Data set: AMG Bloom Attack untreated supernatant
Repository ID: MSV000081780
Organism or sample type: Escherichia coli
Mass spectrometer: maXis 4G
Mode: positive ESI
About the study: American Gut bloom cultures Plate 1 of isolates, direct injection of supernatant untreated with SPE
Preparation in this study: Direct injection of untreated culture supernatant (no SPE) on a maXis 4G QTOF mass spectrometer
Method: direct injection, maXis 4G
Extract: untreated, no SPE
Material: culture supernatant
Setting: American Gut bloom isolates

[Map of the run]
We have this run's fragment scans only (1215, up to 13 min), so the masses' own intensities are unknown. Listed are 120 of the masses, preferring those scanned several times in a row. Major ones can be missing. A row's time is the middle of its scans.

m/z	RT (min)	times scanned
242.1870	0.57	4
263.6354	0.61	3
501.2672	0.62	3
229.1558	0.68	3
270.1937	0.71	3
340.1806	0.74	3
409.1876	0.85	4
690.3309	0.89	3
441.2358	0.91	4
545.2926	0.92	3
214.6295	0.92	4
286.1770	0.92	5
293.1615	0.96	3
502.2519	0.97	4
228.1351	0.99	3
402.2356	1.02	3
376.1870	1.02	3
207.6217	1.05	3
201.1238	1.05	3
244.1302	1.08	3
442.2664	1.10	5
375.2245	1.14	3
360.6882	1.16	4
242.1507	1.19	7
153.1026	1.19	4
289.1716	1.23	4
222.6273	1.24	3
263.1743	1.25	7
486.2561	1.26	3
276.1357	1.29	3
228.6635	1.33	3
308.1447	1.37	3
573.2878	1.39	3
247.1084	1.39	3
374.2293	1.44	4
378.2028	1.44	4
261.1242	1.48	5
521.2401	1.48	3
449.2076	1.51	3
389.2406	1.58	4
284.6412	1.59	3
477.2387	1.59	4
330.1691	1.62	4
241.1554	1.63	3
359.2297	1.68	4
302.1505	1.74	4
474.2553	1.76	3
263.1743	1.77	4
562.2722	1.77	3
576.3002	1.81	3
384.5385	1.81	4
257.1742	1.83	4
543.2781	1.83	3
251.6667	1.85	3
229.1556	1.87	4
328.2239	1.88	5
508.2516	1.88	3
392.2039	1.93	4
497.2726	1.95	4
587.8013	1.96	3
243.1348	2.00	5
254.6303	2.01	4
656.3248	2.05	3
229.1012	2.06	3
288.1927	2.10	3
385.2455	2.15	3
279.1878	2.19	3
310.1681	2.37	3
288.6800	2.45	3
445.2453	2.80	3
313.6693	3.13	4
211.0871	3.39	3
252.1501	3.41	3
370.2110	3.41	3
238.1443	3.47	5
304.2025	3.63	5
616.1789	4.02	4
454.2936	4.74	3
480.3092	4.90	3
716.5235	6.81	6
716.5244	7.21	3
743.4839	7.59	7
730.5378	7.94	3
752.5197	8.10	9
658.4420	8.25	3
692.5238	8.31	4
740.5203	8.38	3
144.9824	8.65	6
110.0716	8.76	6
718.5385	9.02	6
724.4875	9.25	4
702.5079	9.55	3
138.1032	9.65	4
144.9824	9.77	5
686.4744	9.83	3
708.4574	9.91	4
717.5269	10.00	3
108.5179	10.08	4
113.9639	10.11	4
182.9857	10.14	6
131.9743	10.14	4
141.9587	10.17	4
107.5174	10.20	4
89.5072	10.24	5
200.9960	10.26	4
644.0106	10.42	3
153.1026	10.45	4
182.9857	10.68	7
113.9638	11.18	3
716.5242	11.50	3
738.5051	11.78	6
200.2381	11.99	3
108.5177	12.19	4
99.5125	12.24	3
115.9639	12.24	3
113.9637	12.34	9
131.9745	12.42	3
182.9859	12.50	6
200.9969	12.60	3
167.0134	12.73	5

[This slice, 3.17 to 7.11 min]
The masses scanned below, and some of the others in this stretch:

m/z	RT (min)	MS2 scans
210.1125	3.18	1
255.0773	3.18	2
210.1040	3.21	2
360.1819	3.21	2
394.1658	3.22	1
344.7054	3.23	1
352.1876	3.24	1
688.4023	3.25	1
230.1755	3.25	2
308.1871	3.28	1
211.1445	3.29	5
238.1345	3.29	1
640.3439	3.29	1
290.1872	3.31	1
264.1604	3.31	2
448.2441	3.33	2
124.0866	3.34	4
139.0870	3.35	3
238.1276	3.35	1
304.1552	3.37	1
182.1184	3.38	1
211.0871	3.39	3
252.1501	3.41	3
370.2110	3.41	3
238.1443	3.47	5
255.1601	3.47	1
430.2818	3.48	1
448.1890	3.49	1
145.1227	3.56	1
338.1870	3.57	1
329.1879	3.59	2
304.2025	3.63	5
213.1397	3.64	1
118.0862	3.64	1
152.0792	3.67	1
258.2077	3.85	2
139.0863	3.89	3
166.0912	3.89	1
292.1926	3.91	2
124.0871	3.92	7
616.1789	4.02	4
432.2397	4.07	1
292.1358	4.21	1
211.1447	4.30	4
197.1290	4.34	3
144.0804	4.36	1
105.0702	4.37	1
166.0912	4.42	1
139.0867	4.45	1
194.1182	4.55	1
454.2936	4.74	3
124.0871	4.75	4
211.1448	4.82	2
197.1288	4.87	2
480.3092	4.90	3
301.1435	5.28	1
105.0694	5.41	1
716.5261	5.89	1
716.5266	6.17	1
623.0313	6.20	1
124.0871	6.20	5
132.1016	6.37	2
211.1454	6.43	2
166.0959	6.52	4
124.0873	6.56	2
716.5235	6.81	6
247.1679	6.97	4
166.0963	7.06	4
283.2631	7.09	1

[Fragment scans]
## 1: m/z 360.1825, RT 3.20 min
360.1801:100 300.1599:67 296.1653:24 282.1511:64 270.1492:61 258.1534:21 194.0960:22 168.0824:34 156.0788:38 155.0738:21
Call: C20H26NO5+; most likely C20H25NO5 as [M+H]+. No structure assigned. Estimated probability 0.86.
Annotated peaks:
  m/z 155.0738 C11H9N+•
  m/z 194.0960 C14H12N+
  m/z 270.1492 C17H20NO2+ (loss of C3H6O3)
  m/z 296.1653 C19H22NO2+ (loss of CH2O2 + H2O)
  m/z 300.1599 C18H22NO3+ (loss of C2H4O2)
  m/z 360.1801 precursor

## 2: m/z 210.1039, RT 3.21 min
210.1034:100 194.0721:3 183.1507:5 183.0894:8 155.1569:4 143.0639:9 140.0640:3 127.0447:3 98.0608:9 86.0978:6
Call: Ion formula C13H12N3+; adduct and structure open. This scan alone may not settle the call.

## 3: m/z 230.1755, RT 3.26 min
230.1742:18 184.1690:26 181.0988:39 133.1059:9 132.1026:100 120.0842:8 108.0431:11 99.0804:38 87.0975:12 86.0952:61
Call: C12H24NO3+; most likely C12H23NO3 as [M+H]+. No structure assigned. This scan alone may not settle the call. Estimated probability 0.92.
Annotated peaks:
  m/z 99.0804 C6H11O+
  m/z 132.1026 C6H14NO2+ (loss of C6H10O)
  m/z 184.1690 C11H22NO+ (loss of CH2O2)
  m/z 230.1742 precursor

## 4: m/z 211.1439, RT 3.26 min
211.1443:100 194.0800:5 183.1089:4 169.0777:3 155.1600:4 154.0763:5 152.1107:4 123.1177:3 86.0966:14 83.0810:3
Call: Ion formula probably C11H19N2O2+.

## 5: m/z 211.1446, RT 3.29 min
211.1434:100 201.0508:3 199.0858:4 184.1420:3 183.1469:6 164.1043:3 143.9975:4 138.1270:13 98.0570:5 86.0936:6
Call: Ion formula C11H19N2O2+; adduct and structure open.

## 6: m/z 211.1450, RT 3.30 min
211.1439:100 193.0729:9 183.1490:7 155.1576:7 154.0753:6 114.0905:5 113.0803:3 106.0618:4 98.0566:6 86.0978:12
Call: Ion formula C11H19N2O2+; adduct and structure open.

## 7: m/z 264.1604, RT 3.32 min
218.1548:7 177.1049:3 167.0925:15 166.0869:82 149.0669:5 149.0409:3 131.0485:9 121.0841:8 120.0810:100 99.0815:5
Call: [M+H]+ of C15H21NO3; best candidate, uncertain: Phe-C6:0, CCCCCC(=O)NC(Cc1ccccc1)C(=O)O. Estimated probability 0.64. Class: Carboxylic acids and derivatives.
Possible structures for C15H21NO3 [M+H]+ (probability):
  Phe-C6:0, CCCCCC(=O)NC(Cc1ccccc1)C(=O)O (64%)
  2-(4-methylpentanoylamino)-3-phenylpropanoic acid, CC(C)CCC(=O)NC(Cc1ccccc1)C(=O)O (7%)
  something else (29%)
Annotated peaks:
  m/z 99.0815 C6H11O+
  m/z 120.0810 C8H10N+
  m/z 131.0485 C9H7O+
  m/z 166.0869 C9H12NO2+ (loss of C6H10O)
  m/z 218.1548 C14H20NO+ (loss of CH2O2)

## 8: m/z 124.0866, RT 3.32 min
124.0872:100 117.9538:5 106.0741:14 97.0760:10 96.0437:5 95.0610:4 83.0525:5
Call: Ion formula C6H10N3+; adduct and structure open. This scan alone may not settle the call.

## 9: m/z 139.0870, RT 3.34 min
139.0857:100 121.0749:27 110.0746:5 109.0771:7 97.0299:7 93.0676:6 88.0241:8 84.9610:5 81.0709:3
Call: C7H11N2O+; most likely C7H10N2O as [M+H]+. No structure assigned.

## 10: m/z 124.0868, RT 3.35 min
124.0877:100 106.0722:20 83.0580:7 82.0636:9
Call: Ion formula probably C6H10N3+. This scan alone may not settle the call.

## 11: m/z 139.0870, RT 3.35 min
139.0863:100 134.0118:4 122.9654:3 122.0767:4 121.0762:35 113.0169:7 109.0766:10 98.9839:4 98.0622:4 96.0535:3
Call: C7H11N2O+; most likely C7H10N2O as [M+H]+. No structure assigned. This scan alone may not settle the call. Estimated probability 0.87.
Possible structures for C7H10N2O [M+H]+ (probability):
  2-(3-methylpyrazin-2-yl)ethanol, Cc1nccnc1CCO (27%)
  2-(6-methylpyrazin-2-yl)ethanol, Cc1cncc(CCO)n1 (19%)
  2-(5-methylpyrazin-2-yl)ethanol, Cc1cnc(CCO)cn1 (4%)
  3-(2-methyl-1H-imidazol-5-yl)prop-2-en-1-ol, Cc1ncc(C=CCO)[nH]1 (3%)
  something else (47%)
Annotated peaks:
  m/z 109.0766 C6H9N2+ (loss of CH2O)
  m/z 121.0762 C7H9N2+ (loss of H2O)
  m/z 139.0863 precursor

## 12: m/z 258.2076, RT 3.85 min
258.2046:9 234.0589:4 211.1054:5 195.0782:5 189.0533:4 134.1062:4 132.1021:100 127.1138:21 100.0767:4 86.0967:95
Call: C14H28NO3+; most likely C14H27NO3 as [M+H]+. No structure assigned. This scan alone may not settle the call. Estimated probability 0.91.
Possible structures for C14H27NO3 [M+H]+ (probability):
  Leu-C8:0, CCCCCCCC(=O)NC(CC(C)C)C(=O)O (33%)
  3-methyl-2-(octanoylamino)pentanoic acid, CCCCCCCC(=O)NC(C(=O)O)C(C)CC (in silico) (3%)
  something else (64%)
Annotated peaks:
  m/z 86.0967 C5H12N+
  m/z 100.0767 C5H10NO+
  m/z 132.1021 C6H14NO2+
  m/z 258.2046 precursor

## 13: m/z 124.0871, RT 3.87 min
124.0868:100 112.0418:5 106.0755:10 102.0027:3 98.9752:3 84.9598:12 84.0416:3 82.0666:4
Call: C6H10N3+; most likely C6H9N3 as [M+H]+. No structure assigned.

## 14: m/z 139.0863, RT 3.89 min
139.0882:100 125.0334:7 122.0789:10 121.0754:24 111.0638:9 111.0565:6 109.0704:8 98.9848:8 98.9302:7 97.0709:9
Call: Ion formula probably C7H11N2O+. This scan alone may not settle the call.

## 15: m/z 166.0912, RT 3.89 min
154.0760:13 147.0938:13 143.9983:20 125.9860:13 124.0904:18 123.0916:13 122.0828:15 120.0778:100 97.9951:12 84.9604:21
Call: No confident formula. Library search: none.

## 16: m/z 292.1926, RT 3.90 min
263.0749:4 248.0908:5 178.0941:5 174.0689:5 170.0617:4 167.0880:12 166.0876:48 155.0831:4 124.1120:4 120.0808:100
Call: C17H26NO3+; most likely C17H25NO3 as [M+H]+. No structure assigned. This scan alone may not settle the call. Estimated probability 0.92.
Possible structures for C17H25NO3 [M+H]+ (probability):
  Phe-C8:0, CCCCCCCC(=O)NC(Cc1ccccc1)C(=O)O (17%)
  CC(C)CCCCC(=O)NC(Cc1ccccc1)C(=O)O (in silico) (5%)
  something else (78%)
Annotated peaks:
  m/z 120.0808 C8H10N+

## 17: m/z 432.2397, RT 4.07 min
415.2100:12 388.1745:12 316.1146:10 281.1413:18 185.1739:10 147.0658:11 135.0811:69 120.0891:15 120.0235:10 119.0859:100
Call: Tentatively Dimethyldibenzylidene sorbitol, Cc1ccc(C2OC3COC(c4ccc(C)c(C)c4)OC3C(C(O)CO)O2)cc1C or a related isomer (C24H30O6, [M+NH4]+). This scan alone may not settle the call. Estimated probability 0.68.
Possible structures for C24H30O6 [M+NH4]+ (probability):
  Dimethyldibenzylidene sorbitol, Cc1ccc(C2OC3COC(c4ccc(C)c(C)c4)OC3C(C(O)CO)O2)cc1C (13%)
  Cc1ccc(C2OCC(C(O)C(O)C3COC(c4ccc(C)c(C)c4)O3)O2)cc1C (8%)
  CCc1ccc(C2OC3COC(c4ccc(CC)cc4)OC3C(C(O)CO)O2)cc1 (7%)
  Cc1cc(C)cc(C2OC3COC(c4cc(C)cc(C)c4)OC3C(C(O)CO)O2)c1 (5%)
  Cc1ccc(C2OCC(C3OC(c4ccc(C)c(C)c4)OC3C(O)CO)O2)cc1C (5%)
  something else (62%)
Annotated peaks:
  m/z 119.0859 C9H11+
  m/z 135.0811 C9H11O+
  m/z 147.0658 C6H11O4+
  m/z 281.1413 C18H19NO2+•
  m/z 388.1745 C21H26NO6+ (loss of C3H8)
  m/z 415.2100 C24H31O6+ (loss of NH3)

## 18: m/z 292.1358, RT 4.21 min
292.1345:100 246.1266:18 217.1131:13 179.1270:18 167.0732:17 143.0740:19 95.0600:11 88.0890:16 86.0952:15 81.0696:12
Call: Ion formula probably C19H18NO2+. This scan alone may not settle the call.

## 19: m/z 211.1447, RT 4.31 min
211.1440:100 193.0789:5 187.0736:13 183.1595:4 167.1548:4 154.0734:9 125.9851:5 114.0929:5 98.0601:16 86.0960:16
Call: Tentatively Cyclo(proline-leucine), CC(C)CC1NC(=O)C2CCCN2C1=O or a related isomer (C11H18N2O2, [M+H]+).

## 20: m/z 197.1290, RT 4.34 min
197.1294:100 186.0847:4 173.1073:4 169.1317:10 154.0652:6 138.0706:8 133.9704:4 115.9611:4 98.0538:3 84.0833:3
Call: Ion formula probably C10H17N2O2+.

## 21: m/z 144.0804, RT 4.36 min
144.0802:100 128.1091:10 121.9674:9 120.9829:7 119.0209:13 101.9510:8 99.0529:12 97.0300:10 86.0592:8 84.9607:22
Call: Ion formula probably C10H10N+. This scan alone may not settle the call.

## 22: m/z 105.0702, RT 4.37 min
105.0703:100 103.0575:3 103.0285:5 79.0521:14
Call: Ion formula C8H9+; adduct and structure open. This scan alone may not settle the call.

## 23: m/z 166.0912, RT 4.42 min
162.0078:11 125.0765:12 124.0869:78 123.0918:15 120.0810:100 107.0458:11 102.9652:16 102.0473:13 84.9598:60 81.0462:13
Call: No confident formula. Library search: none.

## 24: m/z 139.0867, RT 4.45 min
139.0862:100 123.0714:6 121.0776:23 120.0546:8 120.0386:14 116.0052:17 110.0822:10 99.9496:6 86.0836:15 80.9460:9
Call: Ion formula C7H11N2O+; adduct and structure open. This scan alone may not settle the call.

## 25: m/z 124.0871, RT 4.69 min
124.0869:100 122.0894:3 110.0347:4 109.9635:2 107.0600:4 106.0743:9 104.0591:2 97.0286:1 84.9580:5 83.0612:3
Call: Ion formula C6H10N3+; adduct and structure open.

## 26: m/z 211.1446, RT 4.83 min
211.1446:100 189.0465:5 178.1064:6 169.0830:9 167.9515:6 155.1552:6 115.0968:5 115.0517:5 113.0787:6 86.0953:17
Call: C11H19N2O2+; most likely C11H18N2O2 as [M+H]+. No structure assigned.

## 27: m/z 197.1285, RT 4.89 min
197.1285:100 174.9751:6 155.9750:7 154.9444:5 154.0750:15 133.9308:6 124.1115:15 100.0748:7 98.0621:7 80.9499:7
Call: C10H17N2O2+; most likely C10H16N2O2 as [M+H]+. No structure assigned.

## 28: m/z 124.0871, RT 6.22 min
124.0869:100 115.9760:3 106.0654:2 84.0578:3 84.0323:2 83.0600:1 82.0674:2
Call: Ion formula probably C6H10N3+.

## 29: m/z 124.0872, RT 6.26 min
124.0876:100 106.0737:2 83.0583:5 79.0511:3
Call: Ion formula C6H10N3+; adduct and structure open.

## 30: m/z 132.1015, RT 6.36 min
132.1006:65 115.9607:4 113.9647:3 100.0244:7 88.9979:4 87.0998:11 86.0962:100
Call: Tentatively Leucine, CC(C)CC(N)C(=O)O or a related isomer (C6H13NO2, [M+H]+). Estimated probability 0.52. Class: Carboxylic acids and derivatives.
Annotated peaks:
  m/z 86.0962 C5H12N+ (loss of CH2O2)
  m/z 132.1006 precursor

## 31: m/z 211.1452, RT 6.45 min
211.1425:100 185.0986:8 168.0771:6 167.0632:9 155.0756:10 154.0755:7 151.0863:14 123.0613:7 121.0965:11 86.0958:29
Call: Low-mass fragments fit 121.0965 C4H13N2O2+, 86.0958 C5H12N+. Commonly read as 86.0958 (leucine or isoleucine immonium), though other structures fit. Tentative formulas, best first: C11H19N2O2+, score 0.25. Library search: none.

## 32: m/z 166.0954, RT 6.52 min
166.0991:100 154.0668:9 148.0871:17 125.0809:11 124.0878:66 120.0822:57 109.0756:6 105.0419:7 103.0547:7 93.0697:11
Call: Low-mass fragments fit 109.0756 C6H9N2+, 93.0697 C7H9+. No confident formula. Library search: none.

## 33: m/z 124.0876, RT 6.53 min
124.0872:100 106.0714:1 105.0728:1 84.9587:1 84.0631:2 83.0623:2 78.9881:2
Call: Ion formula C6H10N3+; adduct and structure open. This scan alone may not settle the call.

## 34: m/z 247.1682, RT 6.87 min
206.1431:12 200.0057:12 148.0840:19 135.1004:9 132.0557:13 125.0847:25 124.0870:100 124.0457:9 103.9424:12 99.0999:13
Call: Ion formula probably C12H19N6+. This scan alone may not settle the call. Estimated probability 0.88.
Annotated peaks:
  m/z 124.0870 C6H10N3+
  m/z 132.0557 C7H6N3+

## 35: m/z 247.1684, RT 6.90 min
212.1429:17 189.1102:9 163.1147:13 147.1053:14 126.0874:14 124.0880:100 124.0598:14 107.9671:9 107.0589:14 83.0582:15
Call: Ion formula probably C12H19N6+. This scan alone may not settle the call. Estimated probability 0.86.
Annotated peaks:
  m/z 124.0880 C6H10N3+

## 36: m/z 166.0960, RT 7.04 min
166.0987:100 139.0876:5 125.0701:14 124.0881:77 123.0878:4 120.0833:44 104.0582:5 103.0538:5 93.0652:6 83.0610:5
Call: Low-mass fragments fit 83.0610 C4H7N2+. No confident formula. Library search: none.

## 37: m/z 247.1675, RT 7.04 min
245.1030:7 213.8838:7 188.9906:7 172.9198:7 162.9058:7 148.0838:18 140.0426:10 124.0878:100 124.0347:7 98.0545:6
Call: Ion formula C12H19N6+; adduct and structure open. This scan alone may not settle the call. Estimated probability 0.97.
Annotated peaks:
  m/z 124.0878 C6H10N3+

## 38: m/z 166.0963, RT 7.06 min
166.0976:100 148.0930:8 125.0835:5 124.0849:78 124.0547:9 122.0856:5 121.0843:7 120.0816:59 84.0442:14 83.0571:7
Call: Mass differences fit C2H2O to 124.0849. Low-mass fragments fit 120.0816 C8H10N+, 84.0442 C4H6NO+. Commonly read as 120.0816 (phenylalanine immonium), 84.0442 (glutamate or glutamine fragment), though other structures fit. No confident formula. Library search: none.

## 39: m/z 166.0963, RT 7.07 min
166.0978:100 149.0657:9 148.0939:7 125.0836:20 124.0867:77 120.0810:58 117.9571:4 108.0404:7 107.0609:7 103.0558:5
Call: C8H12N3O+; most likely C8H11N3O as [M+H]+. No structure assigned. Estimated probability 0.84.
Annotated peaks:
  m/z 107.0609 C6H7N2+ (loss of C2H5NO)
  m/z 124.0867 C6H10N3+ (loss of C2H2O)
  m/z 166.0978 precursor

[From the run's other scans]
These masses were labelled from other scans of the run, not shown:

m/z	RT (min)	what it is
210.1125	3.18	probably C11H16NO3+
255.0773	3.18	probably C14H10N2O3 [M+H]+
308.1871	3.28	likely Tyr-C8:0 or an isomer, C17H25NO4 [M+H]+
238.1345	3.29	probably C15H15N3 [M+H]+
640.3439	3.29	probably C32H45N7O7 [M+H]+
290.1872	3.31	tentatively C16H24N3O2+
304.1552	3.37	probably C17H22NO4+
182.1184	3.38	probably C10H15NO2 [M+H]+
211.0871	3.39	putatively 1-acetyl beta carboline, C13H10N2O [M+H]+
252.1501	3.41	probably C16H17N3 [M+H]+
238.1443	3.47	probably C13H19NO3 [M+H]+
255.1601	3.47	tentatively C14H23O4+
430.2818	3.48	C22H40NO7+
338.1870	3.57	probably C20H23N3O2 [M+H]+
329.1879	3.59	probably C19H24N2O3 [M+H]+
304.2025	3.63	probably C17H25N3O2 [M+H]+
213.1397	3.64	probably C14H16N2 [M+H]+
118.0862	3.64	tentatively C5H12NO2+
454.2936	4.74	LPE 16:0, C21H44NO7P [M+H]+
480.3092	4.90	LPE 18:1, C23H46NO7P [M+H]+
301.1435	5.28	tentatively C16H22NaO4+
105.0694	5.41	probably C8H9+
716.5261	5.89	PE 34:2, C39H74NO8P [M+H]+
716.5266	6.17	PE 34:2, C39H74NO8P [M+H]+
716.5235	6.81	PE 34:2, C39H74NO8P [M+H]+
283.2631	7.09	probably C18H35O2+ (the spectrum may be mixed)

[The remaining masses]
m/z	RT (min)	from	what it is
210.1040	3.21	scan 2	probably C13H12N3+
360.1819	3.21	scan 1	probably C20H25NO5 [M+H]+
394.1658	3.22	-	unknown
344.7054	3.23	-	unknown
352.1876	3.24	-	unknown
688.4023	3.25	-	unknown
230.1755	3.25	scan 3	probably C12H23NO3 [M+H]+
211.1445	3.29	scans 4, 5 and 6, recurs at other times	tentatively C11H19N2O2+ (perhaps background, or a peak's tail)
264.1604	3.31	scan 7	tentatively Phe-C6:0, C15H21NO3 [M+H]+
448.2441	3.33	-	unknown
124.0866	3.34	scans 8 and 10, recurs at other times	probably C6H10N3+ (perhaps background, or a peak's tail)
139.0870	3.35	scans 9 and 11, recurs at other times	probably C7H10N2O [M+H]+ (perhaps background, or a peak's tail)
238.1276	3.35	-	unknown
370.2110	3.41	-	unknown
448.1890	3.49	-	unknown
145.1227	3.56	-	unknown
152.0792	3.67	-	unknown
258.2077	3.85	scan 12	probably C14H27NO3 [M+H]+
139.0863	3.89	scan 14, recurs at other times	tentatively C7H11N2O+ (perhaps background, or a peak's tail)
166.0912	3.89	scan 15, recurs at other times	unknown (perhaps background, or a peak's tail)
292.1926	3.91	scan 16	probably C17H25NO3 [M+H]+
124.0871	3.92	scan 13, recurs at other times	probably C6H9N3 [M+H]+ (perhaps background, or a peak's tail)
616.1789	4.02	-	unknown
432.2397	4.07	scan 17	tentatively Dimethyldibenzylidene sorbitol or an isomer, C24H30O6 [M+NH4]+
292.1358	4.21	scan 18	tentatively C19H18NO2+
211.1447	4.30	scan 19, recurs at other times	tentatively Cyclo(proline-leucine) or an isomer, C11H18N2O2 [M+H]+ (perhaps background, or a peak's tail)
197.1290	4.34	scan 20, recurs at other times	tentatively C10H17N2O2+ (perhaps background, or a peak's tail)
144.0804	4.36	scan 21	tentatively C10H10N+
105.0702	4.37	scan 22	probably C8H9+
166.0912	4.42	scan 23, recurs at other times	unknown (perhaps background, or a peak's tail)
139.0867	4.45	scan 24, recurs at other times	probably C7H11N2O+ (perhaps background, or a peak's tail)
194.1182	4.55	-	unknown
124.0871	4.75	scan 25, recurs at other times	probably C6H10N3+ (perhaps background, or a peak's tail)
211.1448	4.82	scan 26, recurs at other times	probably C11H18N2O2 [M+H]+ (perhaps background, or a peak's tail)
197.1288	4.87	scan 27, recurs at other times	probably C10H16N2O2 [M+H]+ (perhaps background, or a peak's tail)
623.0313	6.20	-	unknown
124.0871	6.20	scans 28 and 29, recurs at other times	tentatively C6H10N3+ (perhaps background, or a peak's tail)
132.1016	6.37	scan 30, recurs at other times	tentatively Leucine or an isomer, C6H13NO2 [M+H]+ (perhaps background, or a peak's tail)
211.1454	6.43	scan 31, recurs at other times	unknown (perhaps background, or a peak's tail)
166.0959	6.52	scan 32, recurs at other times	unknown (perhaps background, or a peak's tail)
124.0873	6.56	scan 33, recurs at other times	probably C6H10N3+ (perhaps background, or a peak's tail)
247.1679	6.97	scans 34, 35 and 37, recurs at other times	tentatively C12H19N6+ (perhaps background, or a peak's tail)
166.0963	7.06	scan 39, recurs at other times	probably C8H11N3O [M+H]+ (perhaps background, or a peak's tail)